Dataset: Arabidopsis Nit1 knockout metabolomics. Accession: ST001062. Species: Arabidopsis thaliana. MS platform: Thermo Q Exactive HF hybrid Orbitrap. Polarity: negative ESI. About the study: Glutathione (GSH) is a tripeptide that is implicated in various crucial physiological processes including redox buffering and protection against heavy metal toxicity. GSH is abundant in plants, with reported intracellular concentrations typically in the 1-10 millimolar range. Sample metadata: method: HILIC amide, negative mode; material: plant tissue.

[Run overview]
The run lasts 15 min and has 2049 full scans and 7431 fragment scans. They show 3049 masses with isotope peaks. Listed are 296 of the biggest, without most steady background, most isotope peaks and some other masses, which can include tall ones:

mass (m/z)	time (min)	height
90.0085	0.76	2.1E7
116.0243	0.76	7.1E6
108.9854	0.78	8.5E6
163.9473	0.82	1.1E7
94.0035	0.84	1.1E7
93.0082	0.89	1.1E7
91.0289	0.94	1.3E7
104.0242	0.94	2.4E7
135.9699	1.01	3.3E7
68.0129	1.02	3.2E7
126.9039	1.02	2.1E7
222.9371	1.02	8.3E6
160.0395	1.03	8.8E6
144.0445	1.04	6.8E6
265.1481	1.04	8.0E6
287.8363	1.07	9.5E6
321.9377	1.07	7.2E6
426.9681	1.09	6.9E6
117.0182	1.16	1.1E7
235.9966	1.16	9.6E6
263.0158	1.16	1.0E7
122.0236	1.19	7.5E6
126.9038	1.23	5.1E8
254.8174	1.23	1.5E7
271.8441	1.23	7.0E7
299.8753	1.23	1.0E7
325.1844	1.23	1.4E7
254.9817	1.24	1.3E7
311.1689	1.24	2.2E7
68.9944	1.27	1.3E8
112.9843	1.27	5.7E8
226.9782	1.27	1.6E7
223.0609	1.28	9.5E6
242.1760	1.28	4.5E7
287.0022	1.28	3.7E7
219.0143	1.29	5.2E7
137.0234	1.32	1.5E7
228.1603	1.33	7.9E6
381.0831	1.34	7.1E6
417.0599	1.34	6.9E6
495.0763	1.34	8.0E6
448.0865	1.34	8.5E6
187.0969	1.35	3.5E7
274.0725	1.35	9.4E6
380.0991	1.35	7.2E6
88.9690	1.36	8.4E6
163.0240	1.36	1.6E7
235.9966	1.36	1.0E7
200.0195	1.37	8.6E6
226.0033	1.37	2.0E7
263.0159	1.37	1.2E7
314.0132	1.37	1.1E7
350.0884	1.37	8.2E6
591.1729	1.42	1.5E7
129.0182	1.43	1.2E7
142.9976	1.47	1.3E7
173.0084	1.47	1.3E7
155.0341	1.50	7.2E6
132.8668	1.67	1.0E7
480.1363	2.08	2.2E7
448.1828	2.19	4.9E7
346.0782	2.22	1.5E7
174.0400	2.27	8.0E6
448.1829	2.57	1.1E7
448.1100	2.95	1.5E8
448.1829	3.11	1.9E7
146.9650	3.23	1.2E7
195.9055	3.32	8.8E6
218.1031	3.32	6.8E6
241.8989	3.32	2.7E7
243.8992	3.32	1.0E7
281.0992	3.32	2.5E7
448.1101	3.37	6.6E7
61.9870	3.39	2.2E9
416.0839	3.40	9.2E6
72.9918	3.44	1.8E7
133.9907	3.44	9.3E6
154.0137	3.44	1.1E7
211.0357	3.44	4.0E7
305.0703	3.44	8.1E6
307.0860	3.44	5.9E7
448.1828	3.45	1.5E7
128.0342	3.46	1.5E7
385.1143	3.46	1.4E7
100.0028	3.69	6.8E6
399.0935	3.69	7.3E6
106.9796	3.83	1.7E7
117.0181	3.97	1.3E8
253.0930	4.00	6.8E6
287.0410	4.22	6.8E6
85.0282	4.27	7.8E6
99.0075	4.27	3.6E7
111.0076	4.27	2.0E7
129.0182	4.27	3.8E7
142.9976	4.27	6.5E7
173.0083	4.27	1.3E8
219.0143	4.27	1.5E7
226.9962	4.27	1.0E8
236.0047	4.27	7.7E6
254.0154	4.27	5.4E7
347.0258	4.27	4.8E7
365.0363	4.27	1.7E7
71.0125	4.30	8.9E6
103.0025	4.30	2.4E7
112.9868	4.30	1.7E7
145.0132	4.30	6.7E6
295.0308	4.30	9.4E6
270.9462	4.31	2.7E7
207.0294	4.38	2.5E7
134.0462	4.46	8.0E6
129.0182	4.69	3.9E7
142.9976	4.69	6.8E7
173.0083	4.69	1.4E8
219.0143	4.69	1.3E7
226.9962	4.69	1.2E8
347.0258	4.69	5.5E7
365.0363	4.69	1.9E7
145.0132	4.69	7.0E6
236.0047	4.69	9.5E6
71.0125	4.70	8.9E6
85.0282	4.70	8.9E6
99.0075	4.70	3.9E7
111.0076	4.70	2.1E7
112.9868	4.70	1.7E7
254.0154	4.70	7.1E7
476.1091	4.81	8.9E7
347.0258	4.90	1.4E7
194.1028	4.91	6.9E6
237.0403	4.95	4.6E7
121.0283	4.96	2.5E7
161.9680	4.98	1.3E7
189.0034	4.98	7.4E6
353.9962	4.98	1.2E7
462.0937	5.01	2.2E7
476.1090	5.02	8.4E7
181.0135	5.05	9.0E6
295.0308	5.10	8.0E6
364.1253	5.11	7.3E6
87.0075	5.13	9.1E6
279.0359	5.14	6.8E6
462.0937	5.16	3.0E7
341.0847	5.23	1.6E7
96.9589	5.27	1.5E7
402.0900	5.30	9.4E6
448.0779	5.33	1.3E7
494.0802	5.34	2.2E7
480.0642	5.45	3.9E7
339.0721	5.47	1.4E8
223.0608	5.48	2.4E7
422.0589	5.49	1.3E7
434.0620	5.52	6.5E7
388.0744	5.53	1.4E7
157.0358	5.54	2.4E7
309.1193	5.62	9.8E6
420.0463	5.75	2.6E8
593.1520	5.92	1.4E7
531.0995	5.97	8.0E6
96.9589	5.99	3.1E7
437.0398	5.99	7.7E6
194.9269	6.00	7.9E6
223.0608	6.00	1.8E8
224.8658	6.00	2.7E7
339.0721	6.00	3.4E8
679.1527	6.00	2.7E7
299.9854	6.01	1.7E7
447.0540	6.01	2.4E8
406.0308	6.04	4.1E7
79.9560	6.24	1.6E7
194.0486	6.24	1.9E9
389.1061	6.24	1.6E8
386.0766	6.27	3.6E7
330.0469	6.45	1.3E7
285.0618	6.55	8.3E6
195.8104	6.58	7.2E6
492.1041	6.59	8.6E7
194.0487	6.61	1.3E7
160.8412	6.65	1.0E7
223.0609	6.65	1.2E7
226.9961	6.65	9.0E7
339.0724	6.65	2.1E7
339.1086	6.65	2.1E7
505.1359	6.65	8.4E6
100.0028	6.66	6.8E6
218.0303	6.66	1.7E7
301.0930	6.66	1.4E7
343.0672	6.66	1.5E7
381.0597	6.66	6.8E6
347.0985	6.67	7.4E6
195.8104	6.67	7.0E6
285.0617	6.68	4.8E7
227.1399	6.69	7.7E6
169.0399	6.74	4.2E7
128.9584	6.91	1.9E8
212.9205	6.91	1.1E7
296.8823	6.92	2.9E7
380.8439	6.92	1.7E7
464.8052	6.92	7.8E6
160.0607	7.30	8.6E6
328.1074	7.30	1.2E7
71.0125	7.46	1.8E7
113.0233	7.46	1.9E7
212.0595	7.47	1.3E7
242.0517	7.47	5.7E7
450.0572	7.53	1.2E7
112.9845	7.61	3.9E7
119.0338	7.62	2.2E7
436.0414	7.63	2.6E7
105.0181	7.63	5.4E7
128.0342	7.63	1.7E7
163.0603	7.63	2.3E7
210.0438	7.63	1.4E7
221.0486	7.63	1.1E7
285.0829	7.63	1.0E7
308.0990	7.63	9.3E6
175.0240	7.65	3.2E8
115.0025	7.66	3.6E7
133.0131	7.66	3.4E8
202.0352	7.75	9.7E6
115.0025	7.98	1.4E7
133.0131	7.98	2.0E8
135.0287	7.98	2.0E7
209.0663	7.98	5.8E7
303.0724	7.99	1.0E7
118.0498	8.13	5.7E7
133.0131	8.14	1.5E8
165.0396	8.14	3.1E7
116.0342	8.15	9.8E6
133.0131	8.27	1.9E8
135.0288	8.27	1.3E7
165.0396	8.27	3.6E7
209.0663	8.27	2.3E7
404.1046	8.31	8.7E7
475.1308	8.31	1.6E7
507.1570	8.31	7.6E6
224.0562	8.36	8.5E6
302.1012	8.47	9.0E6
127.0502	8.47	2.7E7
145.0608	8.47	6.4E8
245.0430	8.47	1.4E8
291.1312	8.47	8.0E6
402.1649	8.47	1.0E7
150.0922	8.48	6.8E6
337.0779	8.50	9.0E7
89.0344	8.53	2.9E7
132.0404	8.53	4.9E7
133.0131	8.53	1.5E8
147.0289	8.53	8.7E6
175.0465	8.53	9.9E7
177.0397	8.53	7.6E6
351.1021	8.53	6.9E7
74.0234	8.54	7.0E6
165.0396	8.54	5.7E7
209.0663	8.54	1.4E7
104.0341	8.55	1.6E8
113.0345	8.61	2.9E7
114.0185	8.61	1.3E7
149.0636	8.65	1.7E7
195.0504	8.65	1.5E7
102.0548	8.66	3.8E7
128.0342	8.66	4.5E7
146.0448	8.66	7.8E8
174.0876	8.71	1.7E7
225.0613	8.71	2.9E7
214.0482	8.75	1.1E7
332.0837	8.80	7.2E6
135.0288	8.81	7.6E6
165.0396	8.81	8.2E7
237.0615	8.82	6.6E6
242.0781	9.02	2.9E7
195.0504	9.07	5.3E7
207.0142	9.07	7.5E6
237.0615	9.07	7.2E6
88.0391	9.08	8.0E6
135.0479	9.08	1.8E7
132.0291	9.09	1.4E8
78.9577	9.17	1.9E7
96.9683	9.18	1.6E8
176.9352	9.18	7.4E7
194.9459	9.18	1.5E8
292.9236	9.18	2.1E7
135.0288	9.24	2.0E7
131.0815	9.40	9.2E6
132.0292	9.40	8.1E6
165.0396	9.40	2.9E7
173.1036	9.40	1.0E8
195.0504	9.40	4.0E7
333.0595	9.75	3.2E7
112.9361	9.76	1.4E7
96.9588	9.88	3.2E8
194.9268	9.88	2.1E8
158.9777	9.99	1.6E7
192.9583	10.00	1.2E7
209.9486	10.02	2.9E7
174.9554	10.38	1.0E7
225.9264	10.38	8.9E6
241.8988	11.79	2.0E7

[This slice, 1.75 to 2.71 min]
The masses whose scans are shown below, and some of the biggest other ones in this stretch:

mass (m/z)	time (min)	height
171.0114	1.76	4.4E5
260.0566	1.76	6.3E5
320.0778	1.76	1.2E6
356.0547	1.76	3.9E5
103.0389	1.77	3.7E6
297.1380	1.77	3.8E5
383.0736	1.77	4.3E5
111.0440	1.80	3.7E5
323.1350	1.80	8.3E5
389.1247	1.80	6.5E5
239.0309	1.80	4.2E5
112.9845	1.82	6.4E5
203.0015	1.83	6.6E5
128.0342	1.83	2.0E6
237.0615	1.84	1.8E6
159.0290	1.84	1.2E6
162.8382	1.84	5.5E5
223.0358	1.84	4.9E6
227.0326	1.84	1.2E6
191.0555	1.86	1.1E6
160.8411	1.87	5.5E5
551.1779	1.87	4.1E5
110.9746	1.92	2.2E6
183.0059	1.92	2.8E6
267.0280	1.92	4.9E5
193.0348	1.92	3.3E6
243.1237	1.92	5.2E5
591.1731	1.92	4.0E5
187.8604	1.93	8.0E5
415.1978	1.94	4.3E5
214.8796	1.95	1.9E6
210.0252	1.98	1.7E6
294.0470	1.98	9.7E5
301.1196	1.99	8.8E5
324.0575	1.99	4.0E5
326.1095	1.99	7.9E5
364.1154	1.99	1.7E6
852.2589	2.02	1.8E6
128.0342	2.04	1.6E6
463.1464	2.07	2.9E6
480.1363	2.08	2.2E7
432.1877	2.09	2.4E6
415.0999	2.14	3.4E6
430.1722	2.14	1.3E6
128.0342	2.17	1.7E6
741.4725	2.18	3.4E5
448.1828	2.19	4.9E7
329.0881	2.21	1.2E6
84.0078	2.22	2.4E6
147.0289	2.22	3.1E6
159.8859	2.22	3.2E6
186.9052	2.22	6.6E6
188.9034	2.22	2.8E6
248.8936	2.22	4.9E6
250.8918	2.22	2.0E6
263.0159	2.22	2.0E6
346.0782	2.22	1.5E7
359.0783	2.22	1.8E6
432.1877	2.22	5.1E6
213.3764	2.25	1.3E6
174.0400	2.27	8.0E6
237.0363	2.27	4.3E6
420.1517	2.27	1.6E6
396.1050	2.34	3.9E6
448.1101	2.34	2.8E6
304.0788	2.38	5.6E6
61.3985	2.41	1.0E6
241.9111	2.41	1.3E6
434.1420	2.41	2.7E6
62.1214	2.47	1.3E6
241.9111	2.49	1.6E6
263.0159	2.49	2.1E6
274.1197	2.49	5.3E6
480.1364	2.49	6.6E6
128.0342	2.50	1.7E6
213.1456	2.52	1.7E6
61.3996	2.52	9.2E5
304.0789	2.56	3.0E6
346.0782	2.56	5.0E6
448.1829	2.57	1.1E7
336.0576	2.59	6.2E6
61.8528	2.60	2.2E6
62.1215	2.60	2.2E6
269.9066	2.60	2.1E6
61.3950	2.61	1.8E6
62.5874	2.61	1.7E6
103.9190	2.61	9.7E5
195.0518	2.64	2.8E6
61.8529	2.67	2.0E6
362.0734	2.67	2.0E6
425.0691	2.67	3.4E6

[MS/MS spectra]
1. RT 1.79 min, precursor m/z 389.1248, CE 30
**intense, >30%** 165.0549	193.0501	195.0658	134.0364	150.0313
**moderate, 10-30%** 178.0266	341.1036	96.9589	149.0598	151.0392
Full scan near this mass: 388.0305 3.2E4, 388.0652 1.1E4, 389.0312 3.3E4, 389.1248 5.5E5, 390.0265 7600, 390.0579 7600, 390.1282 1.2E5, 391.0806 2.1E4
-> Level 3: related to the [M-H]- ion of 3-methoxy-4-[2-methoxy-4-(1,2,3-trihydroxypropyl)phenoxy]benzoic acid, COc1cc(C(=O)O)ccc1Oc1ccc(C(O)C(O)CO)cc1OC, with +C2H2 (+26.0157 Da). Likely C20H22O8, observed as [M-H]-. Probably C2H2 more (two carbons and a double bond); the site is not known. The formula is firmer than the structure.
Peak assignments:
- m/z 134.0364 C8H6O2-•
- m/z 149.0598 C9H9O2-
- m/z 150.0313 C8H6O3-•
- m/z 151.0392 C8H7O3-
- m/z 165.0549 C9H9O3-
- m/z 178.0266 C9H6O4-•
- m/z 193.0501 C10H9O4-
- m/z 195.0658 C10H11O4-

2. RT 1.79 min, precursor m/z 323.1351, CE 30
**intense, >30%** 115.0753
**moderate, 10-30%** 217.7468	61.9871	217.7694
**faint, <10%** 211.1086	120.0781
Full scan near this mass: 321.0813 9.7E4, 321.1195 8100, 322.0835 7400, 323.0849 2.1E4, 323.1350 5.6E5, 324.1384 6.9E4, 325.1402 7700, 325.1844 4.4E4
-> Tentative composition C13H23O9-. (p = 0.65).
Peak assignments:
- m/z 115.0753 C6H11O2-

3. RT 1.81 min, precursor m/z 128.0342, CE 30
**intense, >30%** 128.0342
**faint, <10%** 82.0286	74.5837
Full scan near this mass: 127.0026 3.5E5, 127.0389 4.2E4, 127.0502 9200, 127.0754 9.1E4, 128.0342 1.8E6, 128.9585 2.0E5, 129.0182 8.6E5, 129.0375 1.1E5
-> The ion is C5H6NO3-. A better scan would help confirm this. (p = 0.96).
Peak assignments:
- m/z 82.0286 C4H4NO- (loss of CH2O2)
- m/z 128.0342 C5H6NO3- (precursor)

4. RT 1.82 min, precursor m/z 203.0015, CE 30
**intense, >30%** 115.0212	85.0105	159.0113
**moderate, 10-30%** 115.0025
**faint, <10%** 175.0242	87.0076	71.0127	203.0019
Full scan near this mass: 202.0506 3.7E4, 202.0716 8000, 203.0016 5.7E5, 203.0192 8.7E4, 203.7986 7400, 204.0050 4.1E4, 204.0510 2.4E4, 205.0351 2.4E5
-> Tentative composition C7H7O5S-. (p = 0.86).
Peak assignments:
- m/z 85.0105 C4H5S-
- m/z 87.0076 C3H3O3-
- m/z 115.0025 C4H3O4- (loss of C3H4OS)
- m/z 115.0212 C5H7OS- (loss of C2O4)
- m/z 159.0113 C6H7O3S- (loss of CO2)
- m/z 203.0019 C7H7O5S- (precursor)

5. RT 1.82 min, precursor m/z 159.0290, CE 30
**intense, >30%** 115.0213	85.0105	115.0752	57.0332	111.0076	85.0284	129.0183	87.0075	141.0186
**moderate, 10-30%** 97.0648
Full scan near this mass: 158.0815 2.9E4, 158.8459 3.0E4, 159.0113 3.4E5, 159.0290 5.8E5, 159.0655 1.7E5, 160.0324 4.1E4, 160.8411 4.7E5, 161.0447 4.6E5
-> Tentative composition C6H7O5-. (p = 0.65).
Peak assignments:
- m/z 57.0332 C3H5O-
- m/z 85.0284 C4H5O2- (loss of C2H2O3)
- m/z 87.0075 C3H3O3- (loss of C3H4O2)
- m/z 111.0076 C5H3O3- (loss of CH4O2)
- m/z 129.0183 C5H5O4- (loss of CH2O)
- m/z 141.0186 C6H5O4- (loss of H2O)

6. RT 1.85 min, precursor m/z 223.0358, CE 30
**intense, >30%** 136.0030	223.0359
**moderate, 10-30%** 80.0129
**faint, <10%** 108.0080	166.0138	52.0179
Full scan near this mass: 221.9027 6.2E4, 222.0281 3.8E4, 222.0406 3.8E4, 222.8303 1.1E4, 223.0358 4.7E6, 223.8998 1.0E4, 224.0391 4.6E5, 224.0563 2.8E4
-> Tentative composition C9H7N2O5-. (p = 0.55).
Peak assignments:
- m/z 80.0129 C4H2NO-
- m/z 223.0359 C9H7N2O5- (precursor)

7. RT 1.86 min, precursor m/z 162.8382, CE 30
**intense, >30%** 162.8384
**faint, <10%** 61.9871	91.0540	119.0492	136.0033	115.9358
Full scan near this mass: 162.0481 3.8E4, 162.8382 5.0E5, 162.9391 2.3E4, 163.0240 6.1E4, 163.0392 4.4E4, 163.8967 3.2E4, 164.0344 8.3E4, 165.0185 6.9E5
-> Reads as inorganic or metal-containing ion. A better scan would help confirm this. (p = 0.77)

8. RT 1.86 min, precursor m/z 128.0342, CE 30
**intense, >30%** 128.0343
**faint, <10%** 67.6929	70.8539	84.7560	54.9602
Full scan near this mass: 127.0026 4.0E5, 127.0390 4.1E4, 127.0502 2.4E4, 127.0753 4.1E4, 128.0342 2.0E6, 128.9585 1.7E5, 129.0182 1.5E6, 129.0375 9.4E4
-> The ion is C5H6NO3-. A better scan would help confirm this.

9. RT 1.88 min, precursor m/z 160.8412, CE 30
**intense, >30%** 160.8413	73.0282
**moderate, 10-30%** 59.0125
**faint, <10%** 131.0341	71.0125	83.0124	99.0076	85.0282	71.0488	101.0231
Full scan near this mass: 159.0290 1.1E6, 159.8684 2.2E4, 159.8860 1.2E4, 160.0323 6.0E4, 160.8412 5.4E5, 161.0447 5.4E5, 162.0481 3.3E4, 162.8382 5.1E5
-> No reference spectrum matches. No confident formula. The spectrum may be mixed.

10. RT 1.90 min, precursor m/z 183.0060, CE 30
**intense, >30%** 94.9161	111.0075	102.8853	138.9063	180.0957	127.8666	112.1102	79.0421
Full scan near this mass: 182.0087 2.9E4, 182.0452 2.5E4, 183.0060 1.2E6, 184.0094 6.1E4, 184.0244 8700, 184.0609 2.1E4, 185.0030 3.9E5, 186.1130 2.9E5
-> Tentative composition C5H8ClO5-. Another ion of the same compound would help confirm this. Some main peaks are unassigned, so the spectrum may be mixed.

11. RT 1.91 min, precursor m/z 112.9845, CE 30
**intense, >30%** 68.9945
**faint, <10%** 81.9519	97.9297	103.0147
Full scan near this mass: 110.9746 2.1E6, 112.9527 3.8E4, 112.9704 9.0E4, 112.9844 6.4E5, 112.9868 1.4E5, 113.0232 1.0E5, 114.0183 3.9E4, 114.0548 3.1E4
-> [M-H]- of C2HF3O2, probably Trifluoroacetic acid, O=C(O)C(F)(F)F. (p = 0.82). Class: Carboxylic acids and derivatives.
Chance of each structure for C2HF3O2 [M-H]-:
- Trifluoroacetic acid, O=C(O)C(F)(F)F (0.82)
- something else (0.18)
Peak assignments:
- m/z 68.9945 CF3- (loss of CO2)

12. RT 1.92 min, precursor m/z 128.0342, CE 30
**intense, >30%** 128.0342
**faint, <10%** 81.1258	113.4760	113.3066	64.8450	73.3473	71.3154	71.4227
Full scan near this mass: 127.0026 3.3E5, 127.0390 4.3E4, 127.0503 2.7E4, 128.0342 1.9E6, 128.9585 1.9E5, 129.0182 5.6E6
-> The ion is C5H6NO3-. A better scan would help confirm this.

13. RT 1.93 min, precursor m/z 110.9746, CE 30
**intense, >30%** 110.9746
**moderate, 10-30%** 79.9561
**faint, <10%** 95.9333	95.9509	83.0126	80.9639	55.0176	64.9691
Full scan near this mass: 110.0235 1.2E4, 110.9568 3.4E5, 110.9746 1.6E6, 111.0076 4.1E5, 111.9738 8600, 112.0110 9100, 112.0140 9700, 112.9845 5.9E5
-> Reads as inorganic or metal-containing ion. (p = 0.80)

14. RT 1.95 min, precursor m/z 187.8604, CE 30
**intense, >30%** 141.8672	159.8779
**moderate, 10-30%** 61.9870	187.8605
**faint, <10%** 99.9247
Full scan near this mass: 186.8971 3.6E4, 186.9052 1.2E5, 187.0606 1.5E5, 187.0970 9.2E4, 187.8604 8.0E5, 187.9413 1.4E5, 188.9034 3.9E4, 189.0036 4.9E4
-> Reads as inorganic or metal-containing ion. (p = 0.80)

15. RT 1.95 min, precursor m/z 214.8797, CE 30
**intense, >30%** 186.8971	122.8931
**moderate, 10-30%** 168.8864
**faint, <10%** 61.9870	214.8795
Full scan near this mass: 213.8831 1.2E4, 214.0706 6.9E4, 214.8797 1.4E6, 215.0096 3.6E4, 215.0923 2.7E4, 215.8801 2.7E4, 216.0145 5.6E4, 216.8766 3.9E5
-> Reads as inorganic or metal-containing ion. (p = 0.80)

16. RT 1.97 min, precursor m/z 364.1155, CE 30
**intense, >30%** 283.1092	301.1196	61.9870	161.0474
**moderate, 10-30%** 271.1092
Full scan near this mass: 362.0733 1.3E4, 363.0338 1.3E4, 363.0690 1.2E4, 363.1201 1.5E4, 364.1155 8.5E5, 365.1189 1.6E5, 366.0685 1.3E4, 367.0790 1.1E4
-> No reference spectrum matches. Candidate ion formulas, none certain: C14H23NO8P-, score 0.43.

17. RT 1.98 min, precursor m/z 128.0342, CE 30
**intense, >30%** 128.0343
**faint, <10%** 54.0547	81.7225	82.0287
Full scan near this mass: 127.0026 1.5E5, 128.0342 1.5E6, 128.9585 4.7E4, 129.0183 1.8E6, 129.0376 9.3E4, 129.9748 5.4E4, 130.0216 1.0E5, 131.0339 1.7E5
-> The ion is C5H6NO3-.

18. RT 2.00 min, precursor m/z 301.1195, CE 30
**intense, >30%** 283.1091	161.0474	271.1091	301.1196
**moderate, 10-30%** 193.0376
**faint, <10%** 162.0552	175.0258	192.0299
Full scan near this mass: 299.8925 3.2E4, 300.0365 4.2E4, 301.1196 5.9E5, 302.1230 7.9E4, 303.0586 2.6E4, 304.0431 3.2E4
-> Tentative composition C16H17N2O4-.

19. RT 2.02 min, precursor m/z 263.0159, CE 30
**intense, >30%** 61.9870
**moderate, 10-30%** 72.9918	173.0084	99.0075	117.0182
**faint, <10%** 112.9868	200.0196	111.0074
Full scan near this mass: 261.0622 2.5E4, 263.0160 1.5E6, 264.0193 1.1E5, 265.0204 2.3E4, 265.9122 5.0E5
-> Tentative composition C7H7N2O9-. (p = 0.70).
Peak assignments:
- m/z 72.9918 C2HO3-
- m/z 99.0075 C4H3O3-
- m/z 112.9868 C4HO4-
- m/z 117.0182 C4H5O4-
- m/z 173.0084 C6H5O6- (loss of CH2N2O3)

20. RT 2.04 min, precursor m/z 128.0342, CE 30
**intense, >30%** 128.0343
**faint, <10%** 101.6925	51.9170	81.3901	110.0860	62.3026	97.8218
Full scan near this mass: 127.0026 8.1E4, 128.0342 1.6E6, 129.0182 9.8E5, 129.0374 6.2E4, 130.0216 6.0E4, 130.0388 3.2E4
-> The ion is C5H6NO3-. A better scan would help confirm this.

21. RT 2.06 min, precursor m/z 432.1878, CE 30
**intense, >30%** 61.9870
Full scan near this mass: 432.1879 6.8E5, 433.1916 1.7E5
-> Tentative composition C19H30NO10-. A better scan would help confirm this. (p = 0.76)

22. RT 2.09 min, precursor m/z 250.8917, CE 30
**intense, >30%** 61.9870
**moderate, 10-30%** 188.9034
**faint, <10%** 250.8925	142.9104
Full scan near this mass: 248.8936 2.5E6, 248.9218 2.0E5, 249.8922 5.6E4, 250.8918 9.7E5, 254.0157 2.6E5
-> Reads as inorganic or metal-containing ion. (p = 0.80)

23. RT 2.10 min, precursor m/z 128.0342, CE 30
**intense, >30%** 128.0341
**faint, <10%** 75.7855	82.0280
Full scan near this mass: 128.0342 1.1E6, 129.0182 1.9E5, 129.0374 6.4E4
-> The ion is C5H6NO3-. A better scan would help confirm this.

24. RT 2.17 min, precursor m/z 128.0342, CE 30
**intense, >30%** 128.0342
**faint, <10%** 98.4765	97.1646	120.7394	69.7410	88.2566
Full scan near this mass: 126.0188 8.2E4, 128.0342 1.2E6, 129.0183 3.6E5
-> Tentative composition C5H6NO3-. A better scan would help confirm this.

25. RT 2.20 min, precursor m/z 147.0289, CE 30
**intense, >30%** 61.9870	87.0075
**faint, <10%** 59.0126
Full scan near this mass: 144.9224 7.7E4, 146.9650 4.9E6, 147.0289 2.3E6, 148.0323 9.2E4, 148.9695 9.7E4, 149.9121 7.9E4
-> Tentative composition C5H7O5-. Some main peaks are unassigned, so the spectrum may be mixed. The spectrum may be mixed.

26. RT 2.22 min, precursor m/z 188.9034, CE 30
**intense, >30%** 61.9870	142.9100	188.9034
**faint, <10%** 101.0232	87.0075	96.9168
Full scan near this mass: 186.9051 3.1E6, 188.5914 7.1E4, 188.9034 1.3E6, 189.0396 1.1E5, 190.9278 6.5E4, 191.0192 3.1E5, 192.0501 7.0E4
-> Reads as inorganic or metal-containing ion. (p = 0.80)

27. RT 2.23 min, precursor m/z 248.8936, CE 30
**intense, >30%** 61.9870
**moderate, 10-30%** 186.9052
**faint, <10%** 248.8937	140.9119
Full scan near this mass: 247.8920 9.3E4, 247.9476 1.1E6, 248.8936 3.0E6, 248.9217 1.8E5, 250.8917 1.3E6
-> Reads as inorganic or metal-containing ion. (p = 0.80)

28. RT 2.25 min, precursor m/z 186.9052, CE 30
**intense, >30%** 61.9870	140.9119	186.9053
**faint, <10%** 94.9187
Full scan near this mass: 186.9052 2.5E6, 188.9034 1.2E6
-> Reads as inorganic or metal-containing ion. (p = 0.80)

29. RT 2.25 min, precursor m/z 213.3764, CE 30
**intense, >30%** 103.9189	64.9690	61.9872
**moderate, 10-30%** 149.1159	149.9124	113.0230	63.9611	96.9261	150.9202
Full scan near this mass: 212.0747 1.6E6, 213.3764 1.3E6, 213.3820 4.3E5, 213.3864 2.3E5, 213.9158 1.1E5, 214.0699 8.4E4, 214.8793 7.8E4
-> Reads as inorganic or metal-containing ion. A better scan would help confirm this. (p = 0.78)

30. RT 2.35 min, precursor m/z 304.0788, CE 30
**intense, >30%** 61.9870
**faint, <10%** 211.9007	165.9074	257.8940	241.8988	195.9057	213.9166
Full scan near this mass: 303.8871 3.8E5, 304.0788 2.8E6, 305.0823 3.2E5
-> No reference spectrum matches. Candidate ion formulas, none certain: C10H14N3O8-, score 0.38.

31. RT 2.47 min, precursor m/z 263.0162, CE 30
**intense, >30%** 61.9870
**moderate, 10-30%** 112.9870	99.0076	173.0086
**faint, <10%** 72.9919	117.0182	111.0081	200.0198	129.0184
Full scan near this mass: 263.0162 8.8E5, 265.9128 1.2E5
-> Tentative composition C7H7N2O9-. (p = 0.70).
Peak assignments:
- m/z 72.9919 C2HO3-
- m/z 99.0076 C4H3O3-
- m/z 111.0081 C5H3O3-
- m/z 112.9870 C4HO4-
- m/z 117.0182 C4H5O4-
- m/z 173.0086 C6H5O6- (loss of CH2N2O3)

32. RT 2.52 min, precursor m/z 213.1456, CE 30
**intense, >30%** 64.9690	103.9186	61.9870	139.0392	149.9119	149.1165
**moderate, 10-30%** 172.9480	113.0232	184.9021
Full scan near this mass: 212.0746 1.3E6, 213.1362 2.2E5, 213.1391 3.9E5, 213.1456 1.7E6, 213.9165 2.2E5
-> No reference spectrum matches. No confident formula. By mass alone: 149.1165 C7H17O3-.

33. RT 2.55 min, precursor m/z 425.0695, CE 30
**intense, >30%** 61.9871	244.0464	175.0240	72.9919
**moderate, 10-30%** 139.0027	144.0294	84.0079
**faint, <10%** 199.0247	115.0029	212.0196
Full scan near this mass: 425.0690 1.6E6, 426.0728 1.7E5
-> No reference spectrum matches. Candidate ion formulas, none certain: C12H18N4O11P-, score 0.25; C14H21N2O9S2-, score 0.11. By mass alone: 115.0029 C4H3O4-, 84.0079 C3H2NO2-, 72.9919 C2HO3-.

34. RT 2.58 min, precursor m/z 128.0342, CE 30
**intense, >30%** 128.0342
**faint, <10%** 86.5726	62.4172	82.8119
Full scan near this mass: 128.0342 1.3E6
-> The ion is C5H6NO3-. A better scan would help confirm this.

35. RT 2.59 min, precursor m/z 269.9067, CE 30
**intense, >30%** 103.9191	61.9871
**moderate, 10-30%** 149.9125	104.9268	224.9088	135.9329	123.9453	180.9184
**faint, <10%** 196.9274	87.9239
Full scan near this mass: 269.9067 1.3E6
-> Reads as inorganic or metal-containing ion. (p = 0.80)

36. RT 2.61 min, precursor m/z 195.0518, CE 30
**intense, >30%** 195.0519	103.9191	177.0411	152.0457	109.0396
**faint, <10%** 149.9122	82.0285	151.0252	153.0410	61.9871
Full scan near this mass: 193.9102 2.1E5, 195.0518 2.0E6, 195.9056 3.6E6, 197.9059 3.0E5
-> Tentative composition C7H7N4O3-. (p = 0.63).
Chance of each structure for C7H8N4O3 [M-H]-:
- CC(=O)C=Nc1c(N)[nH]c(=O)[nH]c1=O (in silico) (0.15)
- something else (0.85)
Peak assignments:
- m/z 82.0285 C4H4NO-
- m/z 109.0396 C5H5N2O- (loss of C2H2N2O2)
- m/z 151.0252 C5H3N4O2- (loss of C2H4O)
- m/z 152.0457 C6H6N3O2- (loss of HNCO)
- m/z 153.0410 C5H5N4O2- (loss of C2H2O)
- m/z 177.0411 C7H5N4O2- (loss of H2O)
- m/z 195.0519 C7H7N4O3- (precursor)

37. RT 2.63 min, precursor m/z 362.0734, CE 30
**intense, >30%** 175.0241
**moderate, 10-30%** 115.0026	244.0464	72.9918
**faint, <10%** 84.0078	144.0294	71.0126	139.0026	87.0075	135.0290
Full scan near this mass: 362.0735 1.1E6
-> Tentative composition C13H16NO11-. (p = 0.74).
Peak assignments:
- m/z 71.0126 C3H3O2-
- m/z 72.9918 C2HO3-
- m/z 84.0078 C3H2NO2-
- m/z 115.0026 C4H3O4-
- m/z 144.0294 C5H6NO4-
- m/z 175.0241 C6H7O6-

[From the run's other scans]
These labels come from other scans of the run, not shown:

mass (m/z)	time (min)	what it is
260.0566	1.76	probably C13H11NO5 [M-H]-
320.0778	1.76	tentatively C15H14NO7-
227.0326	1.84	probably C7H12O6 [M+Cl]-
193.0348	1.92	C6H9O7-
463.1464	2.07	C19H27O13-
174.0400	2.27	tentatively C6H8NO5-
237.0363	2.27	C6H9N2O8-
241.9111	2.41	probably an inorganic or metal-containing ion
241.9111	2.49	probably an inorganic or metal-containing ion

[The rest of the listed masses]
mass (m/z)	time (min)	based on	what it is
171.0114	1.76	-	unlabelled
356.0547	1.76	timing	probably [M+Cl]- of the molecule that gives 320.0778 (tentatively C15H15NO7)
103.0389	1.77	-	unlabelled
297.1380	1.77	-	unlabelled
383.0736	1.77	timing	probably [M+NO3]- of the molecule that gives 320.0778 (tentatively C15H15NO7)
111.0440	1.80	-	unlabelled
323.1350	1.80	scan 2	tentatively C13H23O9-
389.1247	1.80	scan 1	probably C20H22O8 [M-H]-
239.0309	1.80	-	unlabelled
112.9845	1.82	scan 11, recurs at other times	likely Trifluoroacetic acid, C2HF3O2 [M-H]-, usually a lab contaminant (perhaps background, or a peak's tail)
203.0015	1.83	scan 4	tentatively C7H7O5S-
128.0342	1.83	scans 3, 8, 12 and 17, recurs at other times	probably C5H6NO3- (perhaps background, or a peak's tail)
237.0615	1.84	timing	probably [M+HCOO]- of the molecule that gives 227.0326 (C7H12O6)
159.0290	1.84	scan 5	tentatively C6H7O5-
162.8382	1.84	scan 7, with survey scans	probably an isotope peak of 160.8411
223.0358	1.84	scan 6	tentatively C9H7N2O5-
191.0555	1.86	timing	probably [M-H]- of the molecule that gives 227.0326 (C7H12O6)
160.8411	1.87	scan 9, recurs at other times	unlabelled (perhaps background, or a peak's tail)
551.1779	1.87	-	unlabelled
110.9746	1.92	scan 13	probably an inorganic or metal-containing ion
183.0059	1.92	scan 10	tentatively C5H8ClO5- (the spectrum may be mixed)
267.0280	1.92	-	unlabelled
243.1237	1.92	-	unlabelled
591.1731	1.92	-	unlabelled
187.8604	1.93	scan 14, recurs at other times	probably an inorganic or metal-containing ion (perhaps background, or a peak's tail)
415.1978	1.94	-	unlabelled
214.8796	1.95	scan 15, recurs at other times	probably an inorganic or metal-containing ion (perhaps background, or a peak's tail)
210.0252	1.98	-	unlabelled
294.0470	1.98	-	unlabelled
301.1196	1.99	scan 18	tentatively C16H17N2O4-
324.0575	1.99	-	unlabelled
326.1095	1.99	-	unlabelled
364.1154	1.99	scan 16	unlabelled
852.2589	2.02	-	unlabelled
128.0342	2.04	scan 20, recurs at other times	probably C5H6NO3- (perhaps background, or a peak's tail)
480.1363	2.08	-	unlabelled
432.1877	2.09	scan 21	tentatively C19H30NO10-
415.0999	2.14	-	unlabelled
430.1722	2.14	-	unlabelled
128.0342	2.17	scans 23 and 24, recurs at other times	probably C5H6NO3- (perhaps background, or a peak's tail)
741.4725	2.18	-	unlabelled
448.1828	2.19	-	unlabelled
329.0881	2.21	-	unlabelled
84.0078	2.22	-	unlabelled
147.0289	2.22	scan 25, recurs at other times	tentatively C5H7O5- (the spectrum may be mixed) (perhaps background, or a peak's tail)
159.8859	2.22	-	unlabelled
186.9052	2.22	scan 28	probably an inorganic or metal-containing ion
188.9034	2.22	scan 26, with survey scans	probably an isotope peak of 186.9052
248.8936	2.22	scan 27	probably an inorganic or metal-containing ion
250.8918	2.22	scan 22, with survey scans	probably an isotope peak of 248.8936
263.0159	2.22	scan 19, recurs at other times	tentatively C7H7N2O9- (perhaps background, or a peak's tail)
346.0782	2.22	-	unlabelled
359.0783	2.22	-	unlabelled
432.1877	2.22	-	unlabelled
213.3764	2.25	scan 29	probably an inorganic or metal-containing ion
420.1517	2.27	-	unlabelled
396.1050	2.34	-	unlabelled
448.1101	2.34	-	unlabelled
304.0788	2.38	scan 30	unlabelled
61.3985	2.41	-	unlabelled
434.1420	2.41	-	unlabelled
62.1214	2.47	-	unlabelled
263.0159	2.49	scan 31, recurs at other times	tentatively C7H7N2O9- (perhaps background, or a peak's tail)
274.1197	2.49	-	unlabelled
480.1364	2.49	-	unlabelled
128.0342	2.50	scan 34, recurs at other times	probably C5H6NO3- (perhaps background, or a peak's tail)
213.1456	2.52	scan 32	unlabelled
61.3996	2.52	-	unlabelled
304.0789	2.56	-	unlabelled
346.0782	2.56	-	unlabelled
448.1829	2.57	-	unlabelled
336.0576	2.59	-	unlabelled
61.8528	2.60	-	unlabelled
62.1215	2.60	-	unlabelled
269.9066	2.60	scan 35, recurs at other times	probably an inorganic or metal-containing ion (perhaps background, or a peak's tail)
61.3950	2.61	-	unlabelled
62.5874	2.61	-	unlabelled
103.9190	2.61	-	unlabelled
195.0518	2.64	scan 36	tentatively C7H7N4O3-
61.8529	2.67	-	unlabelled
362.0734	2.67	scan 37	tentatively C13H16NO11-
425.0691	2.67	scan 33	unlabelled

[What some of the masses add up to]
- At 1.76 min, 3 masses probably come from one molecule, C15H15NO7: 320.0778 [M-H]-, 356.0547 [M+Cl]- and 383.0736 [M+NO3]-.
- At 1.84 min, 3 masses probably come from one molecule, C7H12O6: 227.0326 [M+Cl]-, 191.0555 [M-H]- and 237.0615 [M+HCOO]-.